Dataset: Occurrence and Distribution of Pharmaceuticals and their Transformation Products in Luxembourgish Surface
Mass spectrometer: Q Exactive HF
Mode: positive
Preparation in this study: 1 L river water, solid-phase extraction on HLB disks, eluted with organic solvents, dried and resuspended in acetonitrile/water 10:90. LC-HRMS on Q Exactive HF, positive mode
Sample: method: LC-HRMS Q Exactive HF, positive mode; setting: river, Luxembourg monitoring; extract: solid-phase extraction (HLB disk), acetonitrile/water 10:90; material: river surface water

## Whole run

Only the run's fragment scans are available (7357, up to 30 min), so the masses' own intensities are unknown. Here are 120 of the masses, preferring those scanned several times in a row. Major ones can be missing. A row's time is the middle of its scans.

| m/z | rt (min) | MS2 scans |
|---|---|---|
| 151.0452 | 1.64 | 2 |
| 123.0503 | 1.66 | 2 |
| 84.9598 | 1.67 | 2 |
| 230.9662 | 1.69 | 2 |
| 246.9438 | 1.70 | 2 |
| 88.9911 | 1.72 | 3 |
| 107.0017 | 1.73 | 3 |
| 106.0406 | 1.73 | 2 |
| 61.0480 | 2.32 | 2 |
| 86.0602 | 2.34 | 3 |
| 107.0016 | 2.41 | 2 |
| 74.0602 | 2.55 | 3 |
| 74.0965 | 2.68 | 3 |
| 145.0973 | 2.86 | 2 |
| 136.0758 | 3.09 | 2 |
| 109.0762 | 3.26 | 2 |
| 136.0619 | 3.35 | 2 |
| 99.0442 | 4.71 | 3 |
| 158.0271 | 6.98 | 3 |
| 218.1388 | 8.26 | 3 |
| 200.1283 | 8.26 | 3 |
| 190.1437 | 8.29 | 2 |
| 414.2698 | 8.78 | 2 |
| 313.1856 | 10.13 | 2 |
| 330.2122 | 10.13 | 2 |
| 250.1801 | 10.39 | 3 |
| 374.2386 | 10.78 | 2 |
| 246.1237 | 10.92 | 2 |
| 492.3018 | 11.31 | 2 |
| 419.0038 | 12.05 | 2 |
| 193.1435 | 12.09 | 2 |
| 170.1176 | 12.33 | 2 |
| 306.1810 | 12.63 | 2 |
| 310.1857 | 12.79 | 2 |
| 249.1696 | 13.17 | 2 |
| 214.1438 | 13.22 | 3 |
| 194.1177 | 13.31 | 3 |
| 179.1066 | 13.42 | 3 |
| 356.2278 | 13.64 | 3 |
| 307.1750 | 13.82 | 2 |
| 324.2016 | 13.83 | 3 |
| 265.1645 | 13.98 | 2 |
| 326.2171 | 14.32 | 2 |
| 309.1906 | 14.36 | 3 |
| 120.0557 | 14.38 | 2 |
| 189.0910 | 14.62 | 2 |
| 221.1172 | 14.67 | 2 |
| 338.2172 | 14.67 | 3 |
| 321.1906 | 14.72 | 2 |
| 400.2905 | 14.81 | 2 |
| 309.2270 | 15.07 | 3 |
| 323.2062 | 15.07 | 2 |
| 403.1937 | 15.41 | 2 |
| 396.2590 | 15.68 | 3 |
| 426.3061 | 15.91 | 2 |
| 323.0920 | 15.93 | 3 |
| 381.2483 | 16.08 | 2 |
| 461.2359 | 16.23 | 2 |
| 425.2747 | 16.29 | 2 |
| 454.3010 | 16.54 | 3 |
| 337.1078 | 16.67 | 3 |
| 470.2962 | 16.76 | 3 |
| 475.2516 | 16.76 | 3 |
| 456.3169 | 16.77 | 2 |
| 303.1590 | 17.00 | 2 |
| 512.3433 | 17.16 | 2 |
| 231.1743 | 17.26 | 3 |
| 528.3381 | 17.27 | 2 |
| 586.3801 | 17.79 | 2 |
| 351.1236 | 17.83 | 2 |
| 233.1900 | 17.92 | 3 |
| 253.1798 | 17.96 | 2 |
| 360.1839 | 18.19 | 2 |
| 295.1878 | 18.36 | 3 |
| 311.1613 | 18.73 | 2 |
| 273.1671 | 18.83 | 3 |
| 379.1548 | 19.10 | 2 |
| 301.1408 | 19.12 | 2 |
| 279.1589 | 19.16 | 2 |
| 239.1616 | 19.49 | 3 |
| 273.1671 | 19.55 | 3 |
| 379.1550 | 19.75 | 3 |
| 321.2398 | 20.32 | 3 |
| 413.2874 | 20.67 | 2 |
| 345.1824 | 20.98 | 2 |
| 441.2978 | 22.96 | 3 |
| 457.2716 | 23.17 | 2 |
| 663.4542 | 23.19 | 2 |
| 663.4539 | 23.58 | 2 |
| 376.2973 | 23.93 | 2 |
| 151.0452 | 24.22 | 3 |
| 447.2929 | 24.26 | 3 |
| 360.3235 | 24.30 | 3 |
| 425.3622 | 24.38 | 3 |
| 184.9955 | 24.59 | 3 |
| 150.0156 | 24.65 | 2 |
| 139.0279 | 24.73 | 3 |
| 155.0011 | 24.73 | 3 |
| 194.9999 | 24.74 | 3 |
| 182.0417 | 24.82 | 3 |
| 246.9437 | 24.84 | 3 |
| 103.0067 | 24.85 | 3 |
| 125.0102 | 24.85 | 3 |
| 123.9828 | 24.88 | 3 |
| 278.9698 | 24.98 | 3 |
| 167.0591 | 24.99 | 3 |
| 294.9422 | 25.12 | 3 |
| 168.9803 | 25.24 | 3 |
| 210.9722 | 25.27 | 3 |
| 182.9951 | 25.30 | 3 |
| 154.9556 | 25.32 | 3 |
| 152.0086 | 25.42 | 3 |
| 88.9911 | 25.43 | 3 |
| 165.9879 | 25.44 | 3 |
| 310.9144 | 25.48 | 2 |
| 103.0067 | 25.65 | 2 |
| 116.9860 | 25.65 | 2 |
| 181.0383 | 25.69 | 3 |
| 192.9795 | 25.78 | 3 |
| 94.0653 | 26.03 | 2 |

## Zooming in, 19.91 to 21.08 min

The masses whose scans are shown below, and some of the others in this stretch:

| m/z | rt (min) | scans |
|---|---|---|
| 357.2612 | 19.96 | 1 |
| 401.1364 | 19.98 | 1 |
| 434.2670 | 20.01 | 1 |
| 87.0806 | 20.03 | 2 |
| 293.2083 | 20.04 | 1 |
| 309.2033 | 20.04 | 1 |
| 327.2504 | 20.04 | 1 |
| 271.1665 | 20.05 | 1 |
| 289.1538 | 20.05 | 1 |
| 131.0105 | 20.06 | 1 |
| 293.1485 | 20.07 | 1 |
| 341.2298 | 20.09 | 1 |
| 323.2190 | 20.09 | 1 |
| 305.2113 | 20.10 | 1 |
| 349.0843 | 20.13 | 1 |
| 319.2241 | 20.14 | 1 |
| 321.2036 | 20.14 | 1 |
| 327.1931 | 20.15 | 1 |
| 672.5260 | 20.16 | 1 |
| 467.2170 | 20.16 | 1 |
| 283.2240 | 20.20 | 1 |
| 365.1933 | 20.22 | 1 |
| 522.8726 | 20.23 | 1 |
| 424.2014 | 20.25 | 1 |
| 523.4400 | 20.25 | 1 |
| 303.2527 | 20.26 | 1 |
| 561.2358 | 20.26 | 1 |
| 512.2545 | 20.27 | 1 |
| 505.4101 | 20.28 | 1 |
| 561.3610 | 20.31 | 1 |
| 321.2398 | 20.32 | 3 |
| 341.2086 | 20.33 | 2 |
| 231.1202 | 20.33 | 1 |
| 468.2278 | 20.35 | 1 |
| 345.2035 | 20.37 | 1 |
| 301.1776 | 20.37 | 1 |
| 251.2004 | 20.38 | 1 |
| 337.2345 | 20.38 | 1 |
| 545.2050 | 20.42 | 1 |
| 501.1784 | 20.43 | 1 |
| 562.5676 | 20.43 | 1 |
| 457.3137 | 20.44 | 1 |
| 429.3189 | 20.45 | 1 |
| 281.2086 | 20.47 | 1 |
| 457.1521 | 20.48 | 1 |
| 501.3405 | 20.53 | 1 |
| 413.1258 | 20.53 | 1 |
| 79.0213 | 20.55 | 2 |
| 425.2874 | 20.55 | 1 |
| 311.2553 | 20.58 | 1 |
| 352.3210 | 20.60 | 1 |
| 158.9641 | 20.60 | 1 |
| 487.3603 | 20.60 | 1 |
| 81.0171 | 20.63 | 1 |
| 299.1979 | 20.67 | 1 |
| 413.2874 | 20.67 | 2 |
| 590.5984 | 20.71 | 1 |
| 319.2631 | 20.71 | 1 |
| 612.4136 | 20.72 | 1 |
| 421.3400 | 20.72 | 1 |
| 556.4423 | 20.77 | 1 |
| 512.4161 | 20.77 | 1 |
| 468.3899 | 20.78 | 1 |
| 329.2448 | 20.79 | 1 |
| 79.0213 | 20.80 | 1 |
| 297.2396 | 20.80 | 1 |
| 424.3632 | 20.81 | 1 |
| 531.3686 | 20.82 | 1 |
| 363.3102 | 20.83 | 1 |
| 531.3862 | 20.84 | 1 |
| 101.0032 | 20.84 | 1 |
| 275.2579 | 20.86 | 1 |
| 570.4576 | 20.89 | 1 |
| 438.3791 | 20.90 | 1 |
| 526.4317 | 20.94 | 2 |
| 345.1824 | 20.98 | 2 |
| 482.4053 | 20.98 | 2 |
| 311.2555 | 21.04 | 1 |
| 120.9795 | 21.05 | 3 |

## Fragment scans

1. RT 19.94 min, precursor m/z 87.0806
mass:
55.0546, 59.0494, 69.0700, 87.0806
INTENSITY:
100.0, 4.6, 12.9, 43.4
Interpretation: Fragment formulas: 69.0700 C5H9+, 59.0494 C3H7O+, 55.0546 C4H7+. Likely formula C5H10O ([M+H]+, ion C5H11O+). Confidence 1.00. Class: Organooxygen compounds.
Possible structures for C5H10O [M+H]+ (probability): Pentanal, CCCCC=O: 0.06 | 2-Pentanone, CCCC(C)=O: 0.05 | Isovaleraldehyde, CC(C)CC=O: 0.05 | other: 0.84

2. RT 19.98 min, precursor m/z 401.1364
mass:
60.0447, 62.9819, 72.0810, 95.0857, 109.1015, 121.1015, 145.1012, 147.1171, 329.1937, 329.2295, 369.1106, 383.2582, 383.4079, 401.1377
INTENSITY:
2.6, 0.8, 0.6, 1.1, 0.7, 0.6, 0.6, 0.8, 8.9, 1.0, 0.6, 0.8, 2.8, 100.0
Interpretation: Best ion formula, uncertain: C23H22NaO5+. This ion alone may not settle the call.

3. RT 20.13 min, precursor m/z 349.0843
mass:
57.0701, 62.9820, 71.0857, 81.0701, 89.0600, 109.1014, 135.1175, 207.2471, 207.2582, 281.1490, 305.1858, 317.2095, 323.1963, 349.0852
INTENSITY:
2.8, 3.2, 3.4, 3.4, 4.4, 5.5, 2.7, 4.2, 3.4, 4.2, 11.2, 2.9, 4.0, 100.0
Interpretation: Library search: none. Formula: undetermined. Fragments with one fitting formula: 109.1014 C8H13+, 89.0600 C4H9O2+, 81.0701 C6H9+, 71.0857 C5H11+, 57.0701 C4H9+.

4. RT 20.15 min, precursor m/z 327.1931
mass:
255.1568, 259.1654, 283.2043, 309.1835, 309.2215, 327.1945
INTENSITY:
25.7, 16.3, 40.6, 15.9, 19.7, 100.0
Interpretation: Ion formula C19H28NaO3+; adduct and structure open. This ion alone may not settle the call.

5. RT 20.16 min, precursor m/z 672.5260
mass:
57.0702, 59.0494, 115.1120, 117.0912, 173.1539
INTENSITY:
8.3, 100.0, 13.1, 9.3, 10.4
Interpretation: Fragment formulas: 115.1120 C7H15O+, 59.0494 C3H7O+. Likely formula C34H70O11 ([M+NH4]+, ion C34H74NO11+). Confidence 0.98.
Possible structures for C34H70O11 [M+NH4]+ (probability): CCCCOC(C)COC(C)COC(C)COC(C)COC(C)COC(C)COC(C)COC(C)COC(C)COC(C)CO: 0.20 | CCCCOCC(C)OCC(C)OCC(C)OCC(C)OCC(C)OCC(C)OCC(C)OCC(C)OCC(C)OCC(C)O (in silico): 0.18 | other: 0.62

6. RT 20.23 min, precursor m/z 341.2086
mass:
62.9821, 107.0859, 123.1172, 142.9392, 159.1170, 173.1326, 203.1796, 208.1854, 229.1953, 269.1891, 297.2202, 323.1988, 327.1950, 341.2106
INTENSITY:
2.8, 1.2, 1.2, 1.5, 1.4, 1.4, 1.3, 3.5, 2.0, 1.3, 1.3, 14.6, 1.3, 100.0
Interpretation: Assigned product ions: 323.1988 C20H28NaO2+, 269.1891 C17H26NaO+, 229.1953 C17H25+, 203.1796 C15H23+, 173.1326 C13H17+, 159.1170 C12H15+. Ion formula C20H30NaO3+; adduct and structure open. Confidence 0.92.

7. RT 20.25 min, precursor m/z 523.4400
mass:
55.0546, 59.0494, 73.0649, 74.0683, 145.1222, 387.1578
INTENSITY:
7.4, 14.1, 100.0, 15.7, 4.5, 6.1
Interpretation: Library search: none. Formula: undetermined. Fragments with one fitting formula: 73.0649 C4H9O+, 59.0494 C3H7O+, 55.0546 C4H7+.

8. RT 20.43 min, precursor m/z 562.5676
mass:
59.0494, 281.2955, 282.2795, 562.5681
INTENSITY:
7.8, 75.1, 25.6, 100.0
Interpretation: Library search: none. Ranked ion formulas (unconfirmed): C36H72N3O+ 0.32. Fragments with one fitting formula: 59.0494 C3H7O+.

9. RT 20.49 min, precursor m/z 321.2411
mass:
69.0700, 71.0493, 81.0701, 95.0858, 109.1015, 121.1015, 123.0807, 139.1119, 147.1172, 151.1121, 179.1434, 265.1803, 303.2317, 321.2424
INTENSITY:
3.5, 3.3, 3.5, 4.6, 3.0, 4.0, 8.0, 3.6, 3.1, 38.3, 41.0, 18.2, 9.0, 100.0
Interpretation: Fragment formulas: 303.2317 C20H31O2+, 265.1803 C16H25O3+, 179.1434 C12H19O+, 151.1121 C10H15O+, 123.0807 C8H11O+, 95.0858 C7H11+. Ion formula C20H33O3+; adduct and structure open. Confidence 1.00.

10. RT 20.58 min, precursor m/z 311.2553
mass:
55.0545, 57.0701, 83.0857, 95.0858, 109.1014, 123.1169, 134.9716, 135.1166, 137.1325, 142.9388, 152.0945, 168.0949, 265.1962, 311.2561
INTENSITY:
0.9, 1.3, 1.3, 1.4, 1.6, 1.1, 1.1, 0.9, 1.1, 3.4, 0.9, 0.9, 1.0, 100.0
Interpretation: Likely formula C17H36O3 ([M+Na]+, ion C17H36NaO3+). This ion alone may not settle the call. Confidence 0.86.

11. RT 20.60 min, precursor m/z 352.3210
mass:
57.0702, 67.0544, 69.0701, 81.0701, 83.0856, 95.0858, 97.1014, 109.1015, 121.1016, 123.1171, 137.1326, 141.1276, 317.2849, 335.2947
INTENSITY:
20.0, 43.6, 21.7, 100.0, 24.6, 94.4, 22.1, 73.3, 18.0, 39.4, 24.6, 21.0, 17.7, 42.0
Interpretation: Fragment formulas: 95.0858 C7H11+, 81.0701 C6H9+. Tentatively the lipid FA 22:3 (C22H38O2, [M+NH4]+). Confidence 0.50.

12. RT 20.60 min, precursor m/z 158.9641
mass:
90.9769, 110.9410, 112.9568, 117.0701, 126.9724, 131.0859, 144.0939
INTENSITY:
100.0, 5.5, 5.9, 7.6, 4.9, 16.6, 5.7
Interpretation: Likely salt cluster ion. Confidence 0.80.

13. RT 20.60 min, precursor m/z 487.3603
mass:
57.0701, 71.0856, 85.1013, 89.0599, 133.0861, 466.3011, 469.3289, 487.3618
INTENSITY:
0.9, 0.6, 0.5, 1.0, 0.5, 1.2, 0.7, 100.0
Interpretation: Assigned ions: 85.1013 C6H13+, 71.0856 C5H11+, 57.0701 C4H9+. Best ion formula, uncertain: C25H52NaO7+. Confidence 0.57.
Possible structures for C25H52O7 [M+Na]+ (probability): CCCCCCCCCCCCCOCCOCCOCCOCCOCCOCCO: 0.42 | other: 0.58

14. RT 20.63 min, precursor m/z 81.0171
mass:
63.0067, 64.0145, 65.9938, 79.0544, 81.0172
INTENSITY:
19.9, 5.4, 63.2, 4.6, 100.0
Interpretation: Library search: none. Formula: undetermined. Mass differences fit H2O to 63.0067.

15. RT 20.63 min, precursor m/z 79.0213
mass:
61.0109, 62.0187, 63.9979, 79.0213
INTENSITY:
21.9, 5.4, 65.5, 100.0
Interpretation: C2H6OS, seen as [M+H]+; assigned to Dimethyl sulfoxide, C[S+](C)[O-]. Confidence 0.90.
Possible structures for C2H6OS [M+H]+ (probability): Dimethyl sulfoxide, C[S+](C)[O-]: 0.90 | other: 0.10

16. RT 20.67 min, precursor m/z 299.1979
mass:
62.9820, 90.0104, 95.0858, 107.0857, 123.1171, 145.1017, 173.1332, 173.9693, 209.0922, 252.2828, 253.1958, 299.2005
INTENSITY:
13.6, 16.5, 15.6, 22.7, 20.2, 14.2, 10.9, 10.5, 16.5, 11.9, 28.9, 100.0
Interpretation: Ion formula C18H28NaO2+; adduct and structure open. This ion alone may not settle the call. Confidence 0.97.

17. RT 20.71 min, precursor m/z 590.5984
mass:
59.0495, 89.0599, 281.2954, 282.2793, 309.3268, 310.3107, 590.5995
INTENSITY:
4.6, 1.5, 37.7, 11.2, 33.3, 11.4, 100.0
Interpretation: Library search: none. Ranked ion formulas (unconfirmed): C38H76N3O+ 0.80. Top candidate: [M+H]+ of C38H75N3O. If C38H76N3O+: fragments: 310.3107 C20H40NO+, 309.3268 C20H41N2+, 282.2793 C18H36NO+, 281.2954 C18H37N2+, 59.0495 C3H7O+.

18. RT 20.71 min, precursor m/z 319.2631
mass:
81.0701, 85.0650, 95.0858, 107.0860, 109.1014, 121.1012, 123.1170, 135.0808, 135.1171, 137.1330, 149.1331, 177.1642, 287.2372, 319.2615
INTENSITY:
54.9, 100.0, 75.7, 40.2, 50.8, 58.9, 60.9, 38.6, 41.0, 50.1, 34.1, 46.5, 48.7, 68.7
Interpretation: Assigned ions: 95.0858 C7H11+, 85.0650 C5H9O+. Ion formula C21H35O2+; adduct and structure open. Confidence 1.00.

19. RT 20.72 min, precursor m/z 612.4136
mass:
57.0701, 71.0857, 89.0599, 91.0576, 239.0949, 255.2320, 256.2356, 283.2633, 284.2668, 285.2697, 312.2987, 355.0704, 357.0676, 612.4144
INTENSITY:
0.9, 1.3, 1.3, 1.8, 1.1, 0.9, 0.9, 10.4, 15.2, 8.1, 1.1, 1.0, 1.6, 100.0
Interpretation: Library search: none. Formula: undetermined. Fragments with one fitting formula: 89.0599 C4H9O2+, 71.0857 C5H11+, 57.0701 C4H9+.

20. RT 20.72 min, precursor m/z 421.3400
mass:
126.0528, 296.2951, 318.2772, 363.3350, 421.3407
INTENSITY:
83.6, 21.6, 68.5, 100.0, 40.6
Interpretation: Assigned ions: 363.3350 C21H44N2NaO+, 318.2772 C19H37NNaO+, 296.2951 C19H38NO+, 126.0528 C4H9NNaO2+. [M+Na]+ of C23H46N2O3; probably pendecamaine, CCCCCCCCCCCCCCCC(=O)NCCC[N+](C)(C)CC(=O)[O-] or a near isomer. Confidence 0.78.

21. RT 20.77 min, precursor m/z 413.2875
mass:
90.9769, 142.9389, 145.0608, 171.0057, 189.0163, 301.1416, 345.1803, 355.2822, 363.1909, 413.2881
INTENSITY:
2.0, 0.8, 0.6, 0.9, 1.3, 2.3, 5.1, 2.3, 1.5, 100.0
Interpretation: Ion formula C21H42NaO6+; adduct and structure open. This ion alone may not settle the call.

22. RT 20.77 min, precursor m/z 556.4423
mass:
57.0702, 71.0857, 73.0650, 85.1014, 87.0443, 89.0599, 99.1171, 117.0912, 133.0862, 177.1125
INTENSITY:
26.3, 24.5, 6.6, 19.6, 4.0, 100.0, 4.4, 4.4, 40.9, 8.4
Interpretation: Peaks explained: 133.0862 C6H13O3+, 89.0599 C4H9O2+, 71.0857 C5H11+, 57.0702 C4H9+. [M+NH4]+ of C28H58O9; probably Octaethylene glycol monododecyl ether, CCCCCCCCCCCCOCCOCCOCCOCCOCCOCCOCCOCCO or a near isomer. Confidence 0.74.

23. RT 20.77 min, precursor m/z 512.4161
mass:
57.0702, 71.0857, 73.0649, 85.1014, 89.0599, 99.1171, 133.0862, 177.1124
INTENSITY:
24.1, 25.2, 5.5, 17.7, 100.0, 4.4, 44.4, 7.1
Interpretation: Fragments: 177.1124 C8H17O4+, 133.0862 C6H13O3+, 89.0599 C4H9O2+, 85.1014 C6H13+, 71.0857 C5H11+, 57.0702 C4H9+. [M+NH4]+ of C26H54O8; a weak lead is Dodecylheptaglycol, CCCCCCCCCCCCOCCOCCOCCOCCOCCOCCOCCO or something close to it. Confidence 0.53.

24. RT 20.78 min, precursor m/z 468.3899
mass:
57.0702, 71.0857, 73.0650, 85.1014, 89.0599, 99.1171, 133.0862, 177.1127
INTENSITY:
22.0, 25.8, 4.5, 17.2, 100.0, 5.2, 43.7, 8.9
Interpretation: Assigned ions: 71.0857 C5H11+, 57.0702 C4H9+. [M+NH4]+ of C24H50O7; a weak lead is Hexaethylene glycol monododecyl ether, CCCCCCCCCCCCOCCOCCOCCOCCOCCOCCO or something close to it. Confidence 0.57.

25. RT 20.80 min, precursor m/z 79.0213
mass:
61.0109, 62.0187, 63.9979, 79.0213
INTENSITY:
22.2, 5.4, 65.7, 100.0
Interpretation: C2H6OS, seen as [M+H]+; assigned to Dimethyl sulfoxide, C[S+](C)[O-]. Confidence 0.90.
Possible structures for C2H6OS [M+H]+ (probability): Dimethyl sulfoxide, C[S+](C)[O-]: 0.90 | other: 0.10

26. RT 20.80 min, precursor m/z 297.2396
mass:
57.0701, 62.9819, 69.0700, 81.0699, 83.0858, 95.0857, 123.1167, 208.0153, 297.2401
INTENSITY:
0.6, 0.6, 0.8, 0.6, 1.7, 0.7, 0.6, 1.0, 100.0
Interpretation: [M+Na]+ of C16H34O3; probably 2-(2-dodecoxyethoxy)ethanol, CCCCCCCCCCCCOCCOCCO or a near isomer. Confidence 0.70. Class: Organooxygen compounds. This ion alone may not settle the call.

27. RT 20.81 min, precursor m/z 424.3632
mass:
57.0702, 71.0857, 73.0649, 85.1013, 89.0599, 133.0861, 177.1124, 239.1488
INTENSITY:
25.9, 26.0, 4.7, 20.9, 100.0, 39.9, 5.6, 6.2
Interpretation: Peaks explained: 239.1488 C10H23O6+, 85.1013 C6H13+, 71.0857 C5H11+, 57.0702 C4H9+. [M+NH4]+ of C22H46O6; a weak lead is Laureth-5, CCCCCCCCCCCCOCCOCCOCCOCCOCCO or something close to it. Confidence 0.69.

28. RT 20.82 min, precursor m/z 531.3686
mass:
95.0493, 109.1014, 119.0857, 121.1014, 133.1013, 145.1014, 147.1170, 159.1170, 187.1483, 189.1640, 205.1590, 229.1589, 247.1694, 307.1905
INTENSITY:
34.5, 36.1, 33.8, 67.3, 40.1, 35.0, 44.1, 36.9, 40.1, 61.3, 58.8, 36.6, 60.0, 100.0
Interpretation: Assigned product ions: 307.1905 C18H27O4+, 189.1640 C14H21+, 121.1014 C9H13+. Ion formula C32H51O6+; adduct and structure open. Confidence 0.94.

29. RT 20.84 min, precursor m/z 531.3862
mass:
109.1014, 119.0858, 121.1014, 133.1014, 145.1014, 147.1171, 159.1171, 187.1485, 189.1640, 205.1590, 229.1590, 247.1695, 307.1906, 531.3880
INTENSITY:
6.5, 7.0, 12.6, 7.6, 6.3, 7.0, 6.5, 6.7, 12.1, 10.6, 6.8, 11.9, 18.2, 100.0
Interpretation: Likely formula C27H56O8 ([M+Na]+, ion C27H56NaO8+). Confidence 0.87. Class: Organooxygen compounds. This ion alone may not settle the call.

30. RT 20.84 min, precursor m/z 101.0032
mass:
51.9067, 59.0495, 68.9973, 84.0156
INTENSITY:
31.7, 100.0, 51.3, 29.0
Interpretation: Ion formula C2H6NaOS+; adduct and structure open. This ion alone may not settle the call.

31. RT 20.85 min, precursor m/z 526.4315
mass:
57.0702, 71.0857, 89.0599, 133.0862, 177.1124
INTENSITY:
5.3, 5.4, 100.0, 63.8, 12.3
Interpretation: [M+NH4]+ of C27H56O8; a weak lead is CCCCCCCCCCCCCOCCOCCOCCOCCOCCOCCOCCO or something close to it. Confidence 0.69.

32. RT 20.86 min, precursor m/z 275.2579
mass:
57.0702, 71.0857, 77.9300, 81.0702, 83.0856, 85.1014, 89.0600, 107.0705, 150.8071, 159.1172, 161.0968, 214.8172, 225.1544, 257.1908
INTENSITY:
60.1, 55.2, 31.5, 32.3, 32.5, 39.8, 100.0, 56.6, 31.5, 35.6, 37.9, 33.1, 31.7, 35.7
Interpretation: Comes out with scan 26, and together they fit one molecule, C16H34O3, as [M+Na]+ there and [M+H]+ here. That would make the ion C16H35O3+.
Possible structures for C16H34O3 [M+H]+ (probability): 2-(2-dodecoxyethoxy)ethanol, CCCCCCCCCCCCOCCOCCO: 0.46 | 2-[2-(9-methylundecoxy)ethoxy]ethanol, CCC(C)CCCCCCCCOCCOCCO: 0.05 | 2-[2-(6-methylundecoxy)ethoxy]ethanol, CCCCCC(C)CCCCCOCCOCCO: 0.04 | other: 0.45

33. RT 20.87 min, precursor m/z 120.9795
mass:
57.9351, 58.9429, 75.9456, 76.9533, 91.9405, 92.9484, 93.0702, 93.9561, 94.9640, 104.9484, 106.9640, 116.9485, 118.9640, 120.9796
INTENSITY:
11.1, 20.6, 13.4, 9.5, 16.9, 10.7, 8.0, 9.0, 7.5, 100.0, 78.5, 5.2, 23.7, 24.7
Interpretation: Likely inorganic or metal-containing ion. Confidence 0.80.

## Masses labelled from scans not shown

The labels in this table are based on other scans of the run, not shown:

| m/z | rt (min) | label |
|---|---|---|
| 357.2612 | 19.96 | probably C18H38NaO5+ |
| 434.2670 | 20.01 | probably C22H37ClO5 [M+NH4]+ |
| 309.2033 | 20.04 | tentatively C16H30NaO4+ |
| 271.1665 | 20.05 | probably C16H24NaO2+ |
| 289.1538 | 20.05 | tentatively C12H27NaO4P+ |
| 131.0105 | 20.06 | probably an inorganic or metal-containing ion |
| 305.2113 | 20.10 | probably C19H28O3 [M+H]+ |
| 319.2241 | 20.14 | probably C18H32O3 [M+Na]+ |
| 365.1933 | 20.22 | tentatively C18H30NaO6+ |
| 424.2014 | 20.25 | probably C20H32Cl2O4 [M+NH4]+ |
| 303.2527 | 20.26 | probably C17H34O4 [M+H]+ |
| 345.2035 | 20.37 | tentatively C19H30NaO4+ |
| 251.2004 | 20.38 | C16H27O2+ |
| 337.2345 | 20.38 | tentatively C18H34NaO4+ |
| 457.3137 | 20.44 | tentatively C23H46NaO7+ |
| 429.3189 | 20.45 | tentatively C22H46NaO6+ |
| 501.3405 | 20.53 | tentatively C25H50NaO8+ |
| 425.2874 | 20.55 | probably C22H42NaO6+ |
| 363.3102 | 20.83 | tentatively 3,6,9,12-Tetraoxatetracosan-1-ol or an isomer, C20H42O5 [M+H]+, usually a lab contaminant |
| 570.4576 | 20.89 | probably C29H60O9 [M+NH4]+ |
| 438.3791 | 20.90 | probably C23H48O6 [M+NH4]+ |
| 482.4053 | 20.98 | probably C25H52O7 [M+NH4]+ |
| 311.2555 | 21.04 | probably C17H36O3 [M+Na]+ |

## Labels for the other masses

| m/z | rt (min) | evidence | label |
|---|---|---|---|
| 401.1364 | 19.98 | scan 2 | tentatively C23H22NaO5+ |
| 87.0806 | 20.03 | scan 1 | probably C5H10O [M+H]+ |
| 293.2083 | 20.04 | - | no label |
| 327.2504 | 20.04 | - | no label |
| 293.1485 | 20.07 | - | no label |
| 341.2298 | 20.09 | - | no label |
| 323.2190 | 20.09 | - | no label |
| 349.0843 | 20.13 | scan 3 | no label |
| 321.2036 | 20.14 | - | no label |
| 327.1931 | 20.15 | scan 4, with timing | probably [M+Na]+ of the molecule that gives 305.2113 (C19H28O3) |
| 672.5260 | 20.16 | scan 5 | probably C34H70O11 [M+NH4]+ |
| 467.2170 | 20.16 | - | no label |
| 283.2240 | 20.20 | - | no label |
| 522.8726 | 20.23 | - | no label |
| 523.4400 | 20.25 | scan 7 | no label |
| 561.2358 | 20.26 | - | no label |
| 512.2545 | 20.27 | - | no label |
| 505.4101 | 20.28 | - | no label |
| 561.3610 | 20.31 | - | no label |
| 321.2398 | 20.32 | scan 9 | C20H33O3+ |
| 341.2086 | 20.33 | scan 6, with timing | C20H30NaO3+, though it may just be [M+K]+ of the molecule that gives 303.2527 (C17H34O4) |
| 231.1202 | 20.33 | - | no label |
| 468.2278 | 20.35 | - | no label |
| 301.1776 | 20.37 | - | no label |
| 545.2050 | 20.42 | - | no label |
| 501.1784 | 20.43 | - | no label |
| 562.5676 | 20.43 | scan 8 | no label |
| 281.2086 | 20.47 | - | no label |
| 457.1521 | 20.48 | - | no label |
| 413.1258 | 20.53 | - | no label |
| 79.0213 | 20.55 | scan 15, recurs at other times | Dimethyl sulfoxide, C2H6OS [M+H]+, usually a lab contaminant (perhaps background, or a peak's tail) |
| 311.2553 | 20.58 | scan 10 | probably C17H36O3 [M+Na]+ |
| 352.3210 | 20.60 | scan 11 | tentatively FA 22:3, C22H38O2 [M+NH4]+ |
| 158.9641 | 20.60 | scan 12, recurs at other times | probably a salt cluster ion (perhaps background, or a peak's tail) |
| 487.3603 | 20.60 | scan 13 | tentatively C25H52NaO7+ |
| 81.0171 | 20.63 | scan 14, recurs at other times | no label (perhaps background, or a peak's tail) |
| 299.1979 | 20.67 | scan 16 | probably C18H28NaO2+ |
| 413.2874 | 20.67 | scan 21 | probably C21H42NaO6+ |
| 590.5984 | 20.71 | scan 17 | no label |
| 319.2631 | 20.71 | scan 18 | C21H35O2+ |
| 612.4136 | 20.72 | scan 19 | no label |
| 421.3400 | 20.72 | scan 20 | likely pendecamaine or an isomer, C23H46N2O3 [M+Na]+, usually a lab contaminant |
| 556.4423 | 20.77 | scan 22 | likely Octaethylene glycol monododecyl ether or an isomer, C28H58O9 [M+NH4]+, usually a lab contaminant |
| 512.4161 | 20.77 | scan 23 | tentatively Dodecylheptaglycol or an isomer, C26H54O8 [M+NH4]+, usually a lab contaminant |
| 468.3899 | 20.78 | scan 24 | tentatively Hexaethylene glycol monododecyl ether or an isomer, C24H50O7 [M+NH4]+, usually a lab contaminant |
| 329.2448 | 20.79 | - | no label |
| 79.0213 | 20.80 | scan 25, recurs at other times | Dimethyl sulfoxide, C2H6OS [M+H]+, usually a lab contaminant (perhaps background, or a peak's tail) |
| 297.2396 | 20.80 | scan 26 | likely 2-(2-dodecoxyethoxy)ethanol or an isomer, C16H34O3 [M+Na]+, usually a lab contaminant |
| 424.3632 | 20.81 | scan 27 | tentatively Laureth-5 or an isomer, C22H46O6 [M+NH4]+, usually a lab contaminant |
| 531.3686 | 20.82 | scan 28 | C32H51O6+ |
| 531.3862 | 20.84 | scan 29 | probably C27H56O8 [M+Na]+ |
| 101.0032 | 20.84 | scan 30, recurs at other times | probably C2H6NaOS+ (perhaps background, or a peak's tail) |
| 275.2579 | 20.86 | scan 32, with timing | probably [M+H]+ of the molecule that gives 297.2396 (likely 2-(2-dodecoxyethoxy)ethanol or an isomer), usually a lab contaminant |
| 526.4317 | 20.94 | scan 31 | tentatively CCCCCCCCCCCCCOCCOCCOCCOCCOCCOCCOCCO or an isomer, C27H56O8 [M+NH4]+, usually a lab contaminant |
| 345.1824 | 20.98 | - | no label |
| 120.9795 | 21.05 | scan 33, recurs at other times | probably an inorganic or metal-containing ion (perhaps background, or a peak's tail) |

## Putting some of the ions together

- At 20.10 min, 2 masses probably come from one molecule, C19H28O3: 305.2113 [M+H]+ and 327.1931 [M+Na]+.
- At 20.80 min, 2 masses probably come from one molecule, likely 2-(2-dodecoxyethoxy)ethanol or an isomer (C16H34O3), usually a lab contaminant: 297.2396 [M+Na]+ and 275.2579 [M+H]+.